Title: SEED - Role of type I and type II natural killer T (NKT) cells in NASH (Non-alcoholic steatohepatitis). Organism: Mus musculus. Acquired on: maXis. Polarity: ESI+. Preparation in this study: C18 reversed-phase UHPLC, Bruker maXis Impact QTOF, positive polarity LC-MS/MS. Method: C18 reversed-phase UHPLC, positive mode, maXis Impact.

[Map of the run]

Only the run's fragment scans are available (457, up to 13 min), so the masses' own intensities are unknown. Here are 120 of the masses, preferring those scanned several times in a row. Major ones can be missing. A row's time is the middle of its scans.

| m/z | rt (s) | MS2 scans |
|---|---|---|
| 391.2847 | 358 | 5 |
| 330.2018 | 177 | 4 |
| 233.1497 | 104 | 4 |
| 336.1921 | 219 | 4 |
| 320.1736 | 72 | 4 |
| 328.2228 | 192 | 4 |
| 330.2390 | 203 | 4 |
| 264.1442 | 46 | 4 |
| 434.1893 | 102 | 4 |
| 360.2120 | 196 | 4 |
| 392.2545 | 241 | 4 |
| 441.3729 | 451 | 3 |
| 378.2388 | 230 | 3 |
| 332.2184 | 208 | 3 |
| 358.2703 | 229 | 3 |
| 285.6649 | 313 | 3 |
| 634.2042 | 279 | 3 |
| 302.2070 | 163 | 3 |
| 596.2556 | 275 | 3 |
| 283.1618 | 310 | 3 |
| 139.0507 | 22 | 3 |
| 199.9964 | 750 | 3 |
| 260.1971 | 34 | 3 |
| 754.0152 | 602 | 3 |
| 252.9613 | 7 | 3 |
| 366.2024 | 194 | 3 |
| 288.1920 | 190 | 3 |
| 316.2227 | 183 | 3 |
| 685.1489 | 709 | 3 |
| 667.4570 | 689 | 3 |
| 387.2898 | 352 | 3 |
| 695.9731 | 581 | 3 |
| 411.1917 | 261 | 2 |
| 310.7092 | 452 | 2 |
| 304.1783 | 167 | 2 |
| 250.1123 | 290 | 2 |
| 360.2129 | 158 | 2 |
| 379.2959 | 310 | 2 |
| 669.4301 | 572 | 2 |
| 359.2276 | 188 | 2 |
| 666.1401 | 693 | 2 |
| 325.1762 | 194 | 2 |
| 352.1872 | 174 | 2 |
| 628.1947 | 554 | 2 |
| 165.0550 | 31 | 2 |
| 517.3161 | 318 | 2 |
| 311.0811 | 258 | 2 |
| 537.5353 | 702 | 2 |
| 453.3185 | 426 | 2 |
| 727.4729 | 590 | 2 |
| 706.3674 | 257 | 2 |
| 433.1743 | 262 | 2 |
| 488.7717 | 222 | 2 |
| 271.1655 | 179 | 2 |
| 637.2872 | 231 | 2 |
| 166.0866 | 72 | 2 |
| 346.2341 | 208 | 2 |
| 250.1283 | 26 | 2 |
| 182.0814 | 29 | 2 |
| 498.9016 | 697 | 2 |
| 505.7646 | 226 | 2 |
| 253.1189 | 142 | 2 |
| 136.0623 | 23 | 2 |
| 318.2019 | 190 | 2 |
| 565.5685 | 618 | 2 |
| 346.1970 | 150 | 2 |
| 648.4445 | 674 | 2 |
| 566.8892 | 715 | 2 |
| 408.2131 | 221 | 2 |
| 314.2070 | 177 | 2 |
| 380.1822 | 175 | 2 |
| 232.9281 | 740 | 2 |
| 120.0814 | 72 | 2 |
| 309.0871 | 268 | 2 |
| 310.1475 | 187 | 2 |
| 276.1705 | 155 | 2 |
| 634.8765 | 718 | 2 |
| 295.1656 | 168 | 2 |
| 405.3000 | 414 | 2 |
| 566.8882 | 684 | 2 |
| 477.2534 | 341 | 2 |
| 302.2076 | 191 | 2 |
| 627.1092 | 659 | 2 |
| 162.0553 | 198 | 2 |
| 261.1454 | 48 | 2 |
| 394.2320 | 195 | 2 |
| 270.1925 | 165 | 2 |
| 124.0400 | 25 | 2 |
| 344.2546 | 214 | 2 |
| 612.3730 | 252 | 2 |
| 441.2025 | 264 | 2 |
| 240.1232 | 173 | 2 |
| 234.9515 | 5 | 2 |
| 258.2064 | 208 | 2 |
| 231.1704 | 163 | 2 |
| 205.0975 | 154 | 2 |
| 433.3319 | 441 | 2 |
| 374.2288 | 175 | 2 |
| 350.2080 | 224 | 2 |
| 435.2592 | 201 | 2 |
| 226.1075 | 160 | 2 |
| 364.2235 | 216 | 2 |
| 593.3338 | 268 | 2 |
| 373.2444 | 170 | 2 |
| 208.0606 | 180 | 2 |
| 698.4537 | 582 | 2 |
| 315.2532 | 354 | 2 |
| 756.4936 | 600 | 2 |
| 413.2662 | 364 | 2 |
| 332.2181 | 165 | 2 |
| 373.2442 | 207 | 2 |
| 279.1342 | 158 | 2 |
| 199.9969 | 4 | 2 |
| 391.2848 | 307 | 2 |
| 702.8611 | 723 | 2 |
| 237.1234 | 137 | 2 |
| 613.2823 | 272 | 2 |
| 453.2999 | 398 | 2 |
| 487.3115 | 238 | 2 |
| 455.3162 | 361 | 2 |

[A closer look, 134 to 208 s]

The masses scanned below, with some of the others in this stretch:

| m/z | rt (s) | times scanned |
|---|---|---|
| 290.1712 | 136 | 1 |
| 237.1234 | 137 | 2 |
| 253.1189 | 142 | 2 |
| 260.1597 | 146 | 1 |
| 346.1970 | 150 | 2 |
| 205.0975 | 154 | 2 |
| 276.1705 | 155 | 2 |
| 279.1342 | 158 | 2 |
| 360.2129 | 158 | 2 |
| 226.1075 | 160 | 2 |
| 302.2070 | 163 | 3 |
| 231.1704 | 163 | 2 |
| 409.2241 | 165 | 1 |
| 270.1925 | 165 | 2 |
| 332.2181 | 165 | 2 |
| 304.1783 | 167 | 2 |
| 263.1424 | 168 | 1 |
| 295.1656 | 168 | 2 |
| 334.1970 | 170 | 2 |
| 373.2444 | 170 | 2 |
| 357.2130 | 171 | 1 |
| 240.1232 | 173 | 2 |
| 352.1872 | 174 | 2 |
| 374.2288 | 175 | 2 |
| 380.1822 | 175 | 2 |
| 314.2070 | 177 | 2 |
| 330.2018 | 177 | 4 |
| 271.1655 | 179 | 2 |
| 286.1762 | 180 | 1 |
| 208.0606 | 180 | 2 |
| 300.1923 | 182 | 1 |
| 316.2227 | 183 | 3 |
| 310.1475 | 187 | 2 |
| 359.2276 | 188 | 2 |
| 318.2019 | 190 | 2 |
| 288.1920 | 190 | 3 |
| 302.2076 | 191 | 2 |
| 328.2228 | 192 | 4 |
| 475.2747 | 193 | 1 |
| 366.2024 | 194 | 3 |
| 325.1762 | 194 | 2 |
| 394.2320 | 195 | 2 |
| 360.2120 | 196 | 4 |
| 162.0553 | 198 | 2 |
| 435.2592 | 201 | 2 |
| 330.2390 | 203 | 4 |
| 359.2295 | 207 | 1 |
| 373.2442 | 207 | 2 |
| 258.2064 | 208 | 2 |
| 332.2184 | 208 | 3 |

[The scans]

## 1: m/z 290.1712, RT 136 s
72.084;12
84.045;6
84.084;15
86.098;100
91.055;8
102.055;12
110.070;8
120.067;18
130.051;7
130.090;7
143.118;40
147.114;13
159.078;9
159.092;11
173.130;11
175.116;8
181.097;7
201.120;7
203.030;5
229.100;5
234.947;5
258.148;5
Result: Ion formula probably C12H24N3O5+. This scan alone may not settle the call. Some main peaks are unassigned, so the spectrum may be mixed.

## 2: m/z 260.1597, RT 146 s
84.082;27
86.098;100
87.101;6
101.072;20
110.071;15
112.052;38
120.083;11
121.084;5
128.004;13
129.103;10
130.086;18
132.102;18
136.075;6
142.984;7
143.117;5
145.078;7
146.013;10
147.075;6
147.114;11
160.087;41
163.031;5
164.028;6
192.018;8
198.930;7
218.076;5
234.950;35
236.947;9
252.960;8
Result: Fragments with one fitting formula: 110.071 C5H8N3+, 101.072 C4H9N2O+. Commonly read as 110.071 (histidine immonium), though other structures fit.

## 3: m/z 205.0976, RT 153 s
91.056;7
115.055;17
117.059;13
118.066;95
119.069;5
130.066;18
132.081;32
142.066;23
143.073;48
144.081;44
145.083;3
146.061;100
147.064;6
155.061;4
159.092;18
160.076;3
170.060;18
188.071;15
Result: [M+H]+ of Tryptophan (C11H12N2O2); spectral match. c1cccc2[nH]cc(CC(N)C(=O)O)c12.
Assigned peaks:
  115.055 = C9H7+ (loss of C2H6N2O2)
  118.066 = C8H8N+ from *c1c[nH]c2ccccc12
  130.066 = C9H8N+ indolylmethyl (quinolinium)
  132.081 = C9H10N+ from *Cc1c[nH]c2ccccc12
  142.066 = C10H8N+ (loss of CH5NO2)
  143.073 = C10H9N+•
  144.081 = C10H10N+ (loss of CH3NO2)
  146.061 = C9H8NO+ (loss of C2H5NO)
  159.092 = C10H11N2+ tryptophan immonium
  170.060 = C11H8NO+ (loss of H2O + NH3)
  188.071 = C11H10NO2+ (loss of NH3)

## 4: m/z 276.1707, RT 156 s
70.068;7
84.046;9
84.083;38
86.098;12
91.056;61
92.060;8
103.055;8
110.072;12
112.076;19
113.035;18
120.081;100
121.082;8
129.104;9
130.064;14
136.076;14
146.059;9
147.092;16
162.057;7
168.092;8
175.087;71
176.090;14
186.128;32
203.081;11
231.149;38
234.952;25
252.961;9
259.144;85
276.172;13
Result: Composition C15H22N3O2+; not identified further. Estimated probability 1.00.
Structure candidates for C15H21N3O2 [M+H]+, most likely first:
  3-(4-aminobutyl)-6-benzylpiperazine-2,5-dione, NCCCCC1NC(=O)C(Cc2ccccc2)NC1=O, p=0.41
  something else, p=0.59
Assigned peaks:
  103.055 = C8H7+
  110.072 = C5H8N3+
  112.076 = C6H10NO+
  113.035 = C4H5N2O2+
  136.076 = C8H10NO+
  147.092 = C9H11N2+
  175.087 = C10H11N2O+
  186.128 = C13H16N+ (loss of C2H6N2O2)
  203.081 = C11H11N2O2+ (loss of C4H11N)
  231.149 = C14H19N2O+ (loss of CH3NO)
  276.172 = C15H22N3O2+ precursor

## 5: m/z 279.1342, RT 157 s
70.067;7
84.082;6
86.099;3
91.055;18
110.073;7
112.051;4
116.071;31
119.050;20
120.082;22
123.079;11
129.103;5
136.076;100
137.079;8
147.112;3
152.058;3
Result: Formula C14H18N2O4, ion [M+H]+. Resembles tyrosyl-proline (Oc1ccc(CC(N)C(=O)N2CCCC2C(=O)O)cc1) but not peak for peak; possibly an isomer.
Assigned peaks:
  84.082 = C5H10N+
  91.055 = C7H7+
  116.071 = C5H10NO2+
  119.050 = C8H7O+
  136.076 = C8H10NO+

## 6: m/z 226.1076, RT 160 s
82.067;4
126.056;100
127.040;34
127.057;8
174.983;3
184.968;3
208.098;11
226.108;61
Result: Likely formula C11H15NO4 ([M+H]+, ion C11H16NO4+). Estimated probability 0.94.
Structure candidates for C11H15NO4 [M+H]+, most likely first:
  5-(3-hydroxy-2-methyl-4-oxo-1-pyridinyl)pentanoic acid, Cc1c(O)c(=O)ccn1CCCCC(=O)O, p=0.22
  something else, p=0.78
Assigned peaks:
  126.056 = C6H8NO2+
  127.040 = C6H7O3+ (loss of C5H9NO)
  208.098 = C11H14NO3+ (loss of H2O)
  226.108 = C11H16NO4+ precursor

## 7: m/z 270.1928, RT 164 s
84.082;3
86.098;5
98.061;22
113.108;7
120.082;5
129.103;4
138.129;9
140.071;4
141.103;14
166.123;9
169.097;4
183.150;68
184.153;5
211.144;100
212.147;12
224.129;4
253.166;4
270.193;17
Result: Likely formula C12H23N5O2 ([M+H]+, ion C12H24N5O2+). Estimated probability 0.96.
Structure candidates for C12H23N5O2 [M+H]+, most likely first:
  cyclo(L-Leu-Arg), CC(C)CC1NC(=O)C(CCCNC(=N)N)NC1=O, p=0.44
  CCC(C)C1NC(=O)C(CCCNC(=N)N)NC1=O (in silico), p=0.07
  something else, p=0.49
Assigned peaks:
  98.061 = C5H8NO+
  113.108 = C6H13N2+
  138.129 = C9H16N+
  141.103 = C7H13N2O+
  166.123 = C10H16NO+
  183.150 = C10H19N2O+ (loss of C2H5N3O)
  211.144 = C11H19N2O2+ (loss of CH5N3)
  253.166 = C12H21N4O2+ (loss of NH3)
  270.193 = C12H24N5O2+ precursor

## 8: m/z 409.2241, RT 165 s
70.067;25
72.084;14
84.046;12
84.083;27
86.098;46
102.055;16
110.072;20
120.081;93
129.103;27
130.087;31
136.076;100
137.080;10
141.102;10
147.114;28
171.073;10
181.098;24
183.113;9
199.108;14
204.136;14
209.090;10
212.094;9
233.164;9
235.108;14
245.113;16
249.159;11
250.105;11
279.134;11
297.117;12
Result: Fragments with one fitting formula: 129.103 C6H13N2O+, 102.055 C4H8NO2+.

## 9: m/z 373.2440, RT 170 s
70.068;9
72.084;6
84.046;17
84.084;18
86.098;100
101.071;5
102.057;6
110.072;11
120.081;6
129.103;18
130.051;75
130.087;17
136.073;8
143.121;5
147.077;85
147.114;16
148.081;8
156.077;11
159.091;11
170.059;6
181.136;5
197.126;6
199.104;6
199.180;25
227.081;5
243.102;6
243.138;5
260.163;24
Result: Composition C17H33N4O5+; not identified further. Estimated probability 1.00.
Assigned peaks:
  101.071 = C4H9N2O+
  110.072 = C5H8N3+
  129.103 = C6H13N2O+
  130.051 = C5H8NO3+
  130.087 = C6H12NO2+
  136.073 = C3H10N3O3+
  147.077 = C5H11N2O3+
  147.114 = C6H15N2O2+
  156.077 = C6H10N3O2+
  197.126 = C5H17N4O4+
  199.104 = C4H15N4O5+
  199.180 = C11H23N2O+

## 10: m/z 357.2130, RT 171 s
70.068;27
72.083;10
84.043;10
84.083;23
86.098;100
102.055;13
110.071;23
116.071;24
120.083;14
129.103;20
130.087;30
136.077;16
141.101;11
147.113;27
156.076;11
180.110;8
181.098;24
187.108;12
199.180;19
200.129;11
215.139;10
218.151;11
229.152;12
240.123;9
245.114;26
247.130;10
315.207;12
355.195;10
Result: Ion formula probably C16H29N4O5+. This ion alone may not settle the call. Estimated probability 0.52.
Assigned peaks:
  86.098 = C5H12N+
  102.055 = C4H8NO2+
  116.071 = C5H10NO2+
  129.103 = C6H13N2O+
  130.087 = C6H12NO2+
  136.077 = C8H10NO+
  147.113 = C6H15N2O2+
  181.098 = C9H13N2O2+
  187.108 = C8H15N2O3+
  200.129 = C10H18NO3+
  215.139 = C10H19N2O3+
  218.151 = C9H20N3O3+
  245.114 = C10H17N2O5+
  247.130 = C10H19N2O5+

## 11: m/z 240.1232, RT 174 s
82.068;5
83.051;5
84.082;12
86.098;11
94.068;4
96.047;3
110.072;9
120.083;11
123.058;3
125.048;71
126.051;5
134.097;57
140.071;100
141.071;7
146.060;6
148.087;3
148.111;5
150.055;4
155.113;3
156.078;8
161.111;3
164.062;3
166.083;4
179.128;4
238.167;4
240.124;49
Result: Likely formula C12H17NO4 ([M+H]+, ion C12H18NO4+). Estimated probability 0.94.
Assigned peaks:
  84.082 = C5H10N+
  125.048 = C6H7NO2+•
  134.097 = C9H12N+
  140.071 = C7H10NO2+
  141.071 = C11H9+
  146.060 = C9H8NO+
  240.124 = C12H18NO4+ precursor

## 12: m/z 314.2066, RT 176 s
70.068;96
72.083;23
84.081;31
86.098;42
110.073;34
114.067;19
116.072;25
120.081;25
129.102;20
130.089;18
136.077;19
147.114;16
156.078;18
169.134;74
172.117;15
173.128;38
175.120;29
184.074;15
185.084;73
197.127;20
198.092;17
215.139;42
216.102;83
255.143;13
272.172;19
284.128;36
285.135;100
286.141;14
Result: Ion formula probably C15H28N3O4+. This ion alone may not settle the call.

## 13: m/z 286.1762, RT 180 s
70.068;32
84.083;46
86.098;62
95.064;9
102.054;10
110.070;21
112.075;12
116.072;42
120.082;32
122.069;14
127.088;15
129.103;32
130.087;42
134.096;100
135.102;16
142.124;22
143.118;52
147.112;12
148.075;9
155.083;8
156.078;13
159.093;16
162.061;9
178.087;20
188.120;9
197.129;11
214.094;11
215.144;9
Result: Fragments with one fitting formula: 134.096 C9H12N+, 129.103 C6H13N2O+, 116.072 C5H10NO2+.

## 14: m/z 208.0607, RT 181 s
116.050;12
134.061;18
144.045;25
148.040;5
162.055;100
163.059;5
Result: Likely formula C10H9NO4 ([M+H]+, ion C10H10NO4+). Estimated probability 1.00.
Structure candidates for C10H9NO4 [M+H]+, most likely first:
  2-(7-hydroxy-2-oxo-1,3-dihydroindol-3-yl)acetic acid, O=C(O)CC1C(=O)Nc2c(O)cccc21, p=0.14
  2-(6-hydroxy-2-oxo-1,3-dihydroindol-3-yl)acetic acid, O=C(O)CC1C(=O)Nc2cc(O)ccc21, p=0.05
  2-(5-hydroxy-2-oxo-1,3-dihydroindol-3-yl)acetic acid, O=C(O)CC1C(=O)Nc2ccc(O)cc21 (in silico), p=0.03
  something else, p=0.78
Assigned peaks:
  116.050 = C8H6N+ (loss of C2H4O4)
  134.061 = C8H8NO+ (loss of C2H2O3)
  144.045 = C9H6NO+ (loss of CH2O2 + H2O)
  148.040 = C8H6NO2+ (loss of C2H4O2)
  162.055 = C9H8NO2+ (loss of CH2O2)

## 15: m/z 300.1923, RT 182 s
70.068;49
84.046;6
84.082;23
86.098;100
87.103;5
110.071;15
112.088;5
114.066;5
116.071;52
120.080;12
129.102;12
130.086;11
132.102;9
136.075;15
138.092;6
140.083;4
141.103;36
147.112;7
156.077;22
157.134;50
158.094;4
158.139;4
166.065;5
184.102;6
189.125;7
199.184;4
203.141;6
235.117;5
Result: Likely formula C14H25N3O4 ([M+H]+, ion C14H26N3O4+). Estimated probability 0.96.
Structure candidates for C14H25N3O4 [M+H]+, most likely first:
  Leu-Ala-Pro, CC(C)CC(N)C(=O)NC(C)C(=O)N1CCCC1C(=O)O, p=0.08
  Ala-Ile-Pro, CCC(C)C(NC(=O)C(C)N)C(=O)N1CCCC1C(=O)O, p=0.03
  something else, p=0.89
Assigned peaks:
  84.082 = C5H10N+
  110.071 = C5H8N3+
  112.088 = C5H10N3+
  114.066 = C4H8N3O+
  116.071 = C5H10NO2+
  129.102 = C6H13N2O+
  130.086 = C6H12NO2+
  132.102 = C6H14NO2+
  138.092 = C8H12NO+
  140.083 = C6H10N3O+
  141.103 = C7H13N2O+
  156.077 = C6H10N3O2+
  157.134 = C8H17N2O+
  189.125 = C8H17N2O3+

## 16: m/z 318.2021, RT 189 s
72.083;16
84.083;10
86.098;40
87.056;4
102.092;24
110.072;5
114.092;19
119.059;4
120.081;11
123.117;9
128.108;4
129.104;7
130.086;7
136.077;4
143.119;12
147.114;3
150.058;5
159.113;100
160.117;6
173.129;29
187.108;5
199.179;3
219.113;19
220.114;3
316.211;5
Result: Likely formula C14H27N3O5 ([M+H]+, ion C14H28N3O5+). Estimated probability 0.96.
Structure candidates for C14H27N3O5 [M+H]+, most likely first:
  Ser-Val-Leu, CC(C)CC(NC(=O)C(NC(=O)C(N)CO)C(C)C)C(=O)O, p=0.14
  Ser-Val-Ile, CCC(C)C(NC(=O)C(NC(=O)C(N)CO)C(C)C)C(=O)O, p=0.07
  something else, p=0.79
Assigned peaks:
  87.056 = C3H7N2O+
  102.092 = C5H12NO+
  110.072 = C5H8N3+
  114.092 = C6H12NO+
  123.117 = C9H15+
  128.108 = C7H14NO+
  129.104 = C6H13N2O+
  130.086 = C6H12NO2+
  143.119 = C7H15N2O+
  159.113 = C7H15N2O2+
  173.129 = C8H17N2O2+
  187.108 = C8H15N2O3+
  219.113 = C12H15N2O2+

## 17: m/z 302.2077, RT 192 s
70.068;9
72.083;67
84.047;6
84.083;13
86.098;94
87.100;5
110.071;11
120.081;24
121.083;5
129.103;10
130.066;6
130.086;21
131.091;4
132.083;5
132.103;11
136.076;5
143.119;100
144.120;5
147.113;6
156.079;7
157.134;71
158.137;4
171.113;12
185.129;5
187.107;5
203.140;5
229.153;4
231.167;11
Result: Likely formula C14H27N3O4 ([M+H]+, ion C14H28N3O4+). Estimated probability 0.96.
Structure candidates for C14H27N3O4 [M+H]+, most likely first:
  Ala-Ile-Val, CCC(C)C(NC(=O)C(C)N)C(=O)NC(C(=O)O)C(C)C, p=0.08
  Ala-Val-Ile, CCC(C)C(NC(=O)C(NC(=O)C(C)N)C(C)C)C(=O)O, p=0.07
  something else, p=0.85
Assigned peaks:
  110.071 = C5H8N3+
  129.103 = C6H13N2O+
  130.066 = C9H8N+
  130.086 = C6H12NO2+
  132.103 = C6H14NO2+
  136.076 = C8H10NO+
  143.119 = C7H15N2O+
  147.113 = C6H15N2O2+
  157.134 = C8H17N2O+
  171.113 = C8H15N2O2+
  185.129 = C9H17N2O2+
  187.107 = C8H15N2O3+
  203.140 = C9H19N2O3+ (loss of C5H9NO)

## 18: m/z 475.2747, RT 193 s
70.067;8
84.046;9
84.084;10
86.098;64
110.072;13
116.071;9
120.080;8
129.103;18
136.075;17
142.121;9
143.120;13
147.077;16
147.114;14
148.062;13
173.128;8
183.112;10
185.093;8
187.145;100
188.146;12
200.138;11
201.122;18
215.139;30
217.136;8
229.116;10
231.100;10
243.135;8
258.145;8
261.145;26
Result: Likely formula C21H38N4O8 ([M+H]+, ion C21H39N4O8+). Estimated probability 0.81.
Assigned peaks:
  110.072 = C5H8N3+
  116.071 = C5H10NO2+
  129.103 = C6H13N2O+
  136.075 = C8H10NO+
  147.077 = C5H11N2O3+
  147.114 = C6H15N2O2+
  148.062 = C5H10NO4+
  173.128 = C8H17N2O2+
  185.093 = C8H13N2O3+
  187.145 = C9H19N2O2+
  215.139 = C10H19N2O3+
  229.116 = C5H17N4O6+
  231.100 = C9H15N2O5+
  243.135 = C11H19N2O4+
  258.145 = C11H20N3O4+
  261.145 = C11H21N2O5+

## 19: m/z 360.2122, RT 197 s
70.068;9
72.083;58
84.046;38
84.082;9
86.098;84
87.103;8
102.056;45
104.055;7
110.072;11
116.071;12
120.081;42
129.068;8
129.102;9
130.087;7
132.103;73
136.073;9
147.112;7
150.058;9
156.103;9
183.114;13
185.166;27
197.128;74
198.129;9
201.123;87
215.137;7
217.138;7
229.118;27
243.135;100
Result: Likely formula C16H29N3O6 ([M+H]+, ion C16H30N3O6+). Estimated probability 0.97.
Structure candidates for C16H29N3O6 [M+H]+, most likely first:
  Val-Glu-Leu, CC(C)CC(NC(=O)C(CCC(=O)O)NC(=O)C(N)C(C)C)C(=O)O, p=0.13
  Val-Glu-Ile, CCC(C)C(NC(=O)C(CCC(=O)O)NC(=O)C(N)C(C)C)C(=O)O, p=0.05
  Glu-Val-Leu, CC(C)CC(NC(=O)C(NC(=O)C(N)CCC(=O)O)C(C)C)C(=O)O, p=0.04
  something else, p=0.78
Assigned peaks:
  102.056 = C4H8NO2+
  110.072 = C5H8N3+
  116.071 = C5H10NO2+
  129.102 = C6H13N2O+
  130.087 = C6H12NO2+
  132.103 = C6H14NO2+
  147.112 = C6H15N2O2+
  156.103 = C8H14NO2+
  183.114 = C9H15N2O2+
  185.166 = C10H21N2O+
  197.128 = C10H17N2O2+
  201.123 = C9H17N2O3+
  229.118 = C10H17N2O4+
  243.135 = C11H19N2O4+

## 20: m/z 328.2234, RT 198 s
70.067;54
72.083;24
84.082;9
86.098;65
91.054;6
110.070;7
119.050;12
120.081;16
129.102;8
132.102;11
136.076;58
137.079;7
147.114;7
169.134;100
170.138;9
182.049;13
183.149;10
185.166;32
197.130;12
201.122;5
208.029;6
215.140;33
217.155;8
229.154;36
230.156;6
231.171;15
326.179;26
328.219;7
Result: Likely formula C16H29N3O4 ([M+H]+, ion C16H30N3O4+). Estimated probability 0.97.
Structure candidates for C16H29N3O4 [M+H]+, most likely first:
  Pro-Val-Ile, CCC(C)C(NC(=O)C(NC(=O)C1CCCN1)C(C)C)C(=O)O, p=0.20
  something else, p=0.80
Assigned peaks:
  84.082 = C5H10N+
  91.054 = C7H7+
  119.050 = C8H7O+
  129.102 = C6H13N2O+
  132.102 = C6H14NO2+
  136.076 = C8H10NO+
  147.114 = C6H15N2O2+
  169.134 = C9H17N2O+
  183.149 = C10H19N2O+
  185.166 = C10H21N2O+
  197.130 = C10H17N2O2+
  215.140 = C10H19N2O3+
  217.155 = C10H21N2O3+
  231.171 = C11H23N2O3+ (loss of C5H7NO)

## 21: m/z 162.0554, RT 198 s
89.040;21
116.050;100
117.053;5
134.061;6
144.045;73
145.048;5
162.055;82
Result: Likely formula C9H7NO2 ([M+H]+, ion C9H8NO2+). Estimated probability 0.98.
Structure candidates for C9H7NO2 [M+H]+, most likely first:
  2,4-Quinolinediol, Oc1cc(O)c2ccccc2n1, p=0.21
  2,8-Quinolinediol, O=c1ccc2cccc(O)c2[nH]1, p=0.06
  quinoline-2,6-diol, Oc1ccc2nc(O)ccc2c1, p=0.04
  7-hydroxy-1H-quinolin-2-one, O=c1ccc2ccc(O)cc2[nH]1, p=0.04
  something else, p=0.65
Assigned peaks:
  116.050 = C8H6N+ (loss of CH2O2)
  134.061 = C8H8NO+ (loss of CO)
  144.045 = C9H6NO+ (loss of H2O)
  162.055 = C9H8NO2+ precursor

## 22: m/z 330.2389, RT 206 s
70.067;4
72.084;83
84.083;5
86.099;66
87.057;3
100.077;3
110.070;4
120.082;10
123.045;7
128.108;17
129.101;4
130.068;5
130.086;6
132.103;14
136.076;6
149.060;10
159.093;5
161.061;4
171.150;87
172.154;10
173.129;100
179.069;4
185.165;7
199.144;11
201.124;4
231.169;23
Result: Likely formula C16H31N3O4 ([M+H]+, ion C16H32N3O4+). Estimated probability 0.98.
Assigned peaks:
  123.045 = C7H7O2+
  128.108 = C7H14NO+
  130.086 = C6H12NO2+
  132.103 = C6H14NO2+
  136.076 = C8H10NO+
  149.060 = C9H9O2+
  159.093 = C10H11N2+
  161.061 = C10H9O2+
  171.150 = C9H19N2O+
  173.129 = C8H17N2O2+
  185.165 = C10H21N2O+
  201.124 = C9H17N2O3+

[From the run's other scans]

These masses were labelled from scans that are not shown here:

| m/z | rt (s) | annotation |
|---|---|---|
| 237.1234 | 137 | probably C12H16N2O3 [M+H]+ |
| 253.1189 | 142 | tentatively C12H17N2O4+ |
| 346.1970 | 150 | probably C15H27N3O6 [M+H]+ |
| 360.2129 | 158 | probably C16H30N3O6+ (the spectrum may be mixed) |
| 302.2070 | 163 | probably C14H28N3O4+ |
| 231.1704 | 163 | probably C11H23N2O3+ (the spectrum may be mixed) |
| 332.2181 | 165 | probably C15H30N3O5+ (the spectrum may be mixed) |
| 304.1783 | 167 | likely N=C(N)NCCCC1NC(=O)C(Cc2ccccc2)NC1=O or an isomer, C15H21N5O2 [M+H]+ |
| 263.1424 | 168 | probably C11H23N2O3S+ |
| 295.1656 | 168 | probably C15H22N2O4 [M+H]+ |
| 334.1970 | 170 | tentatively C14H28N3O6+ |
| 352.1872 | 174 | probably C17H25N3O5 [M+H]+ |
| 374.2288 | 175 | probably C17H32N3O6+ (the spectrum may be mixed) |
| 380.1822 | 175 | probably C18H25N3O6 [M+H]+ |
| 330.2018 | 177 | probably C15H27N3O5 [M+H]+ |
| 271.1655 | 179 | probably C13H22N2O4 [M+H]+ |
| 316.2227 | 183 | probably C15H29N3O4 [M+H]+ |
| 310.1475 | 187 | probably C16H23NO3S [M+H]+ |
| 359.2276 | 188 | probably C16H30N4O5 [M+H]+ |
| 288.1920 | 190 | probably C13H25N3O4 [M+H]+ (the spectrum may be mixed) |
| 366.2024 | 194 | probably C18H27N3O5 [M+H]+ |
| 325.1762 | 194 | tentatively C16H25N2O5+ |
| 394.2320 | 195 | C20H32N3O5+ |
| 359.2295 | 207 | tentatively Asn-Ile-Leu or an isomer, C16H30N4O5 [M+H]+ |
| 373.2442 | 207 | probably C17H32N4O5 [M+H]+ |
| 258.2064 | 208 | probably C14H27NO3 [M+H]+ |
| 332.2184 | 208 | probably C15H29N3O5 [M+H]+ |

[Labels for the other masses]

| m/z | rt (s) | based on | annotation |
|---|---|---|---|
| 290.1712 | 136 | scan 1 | tentatively C12H24N3O5+ (the spectrum may be mixed) |
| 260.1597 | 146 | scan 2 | no label |
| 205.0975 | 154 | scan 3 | putatively Tryptophan, C11H12N2O2 [M+H]+ |
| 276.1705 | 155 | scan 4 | C15H22N3O2+ |
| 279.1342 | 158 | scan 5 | tentatively tyrosyl-proline or an isomer, C14H18N2O4 [M+H]+ |
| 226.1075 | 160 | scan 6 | probably C11H15NO4 [M+H]+ |
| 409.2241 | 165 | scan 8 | no label |
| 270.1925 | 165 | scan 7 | probably C12H23N5O2 [M+H]+ |
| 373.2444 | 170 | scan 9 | C17H33N4O5+ |
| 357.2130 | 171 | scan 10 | tentatively C16H29N4O5+ |
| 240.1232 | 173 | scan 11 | probably C12H17NO4 [M+H]+ |
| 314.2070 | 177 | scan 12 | tentatively C15H28N3O4+ |
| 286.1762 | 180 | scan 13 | no label |
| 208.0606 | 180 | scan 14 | probably C10H9NO4 [M+H]+ |
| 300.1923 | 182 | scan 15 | probably C14H25N3O4 [M+H]+ |
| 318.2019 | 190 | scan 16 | probably C14H27N3O5 [M+H]+ |
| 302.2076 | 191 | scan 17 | probably C14H27N3O4 [M+H]+ |
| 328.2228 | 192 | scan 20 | probably C16H29N3O4 [M+H]+ |
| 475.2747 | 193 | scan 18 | probably C21H38N4O8 [M+H]+ |
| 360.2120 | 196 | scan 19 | probably C16H29N3O6 [M+H]+ |
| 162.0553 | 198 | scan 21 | probably C9H7NO2 [M+H]+ |
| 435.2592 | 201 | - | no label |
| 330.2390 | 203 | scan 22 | probably C16H31N3O4 [M+H]+ |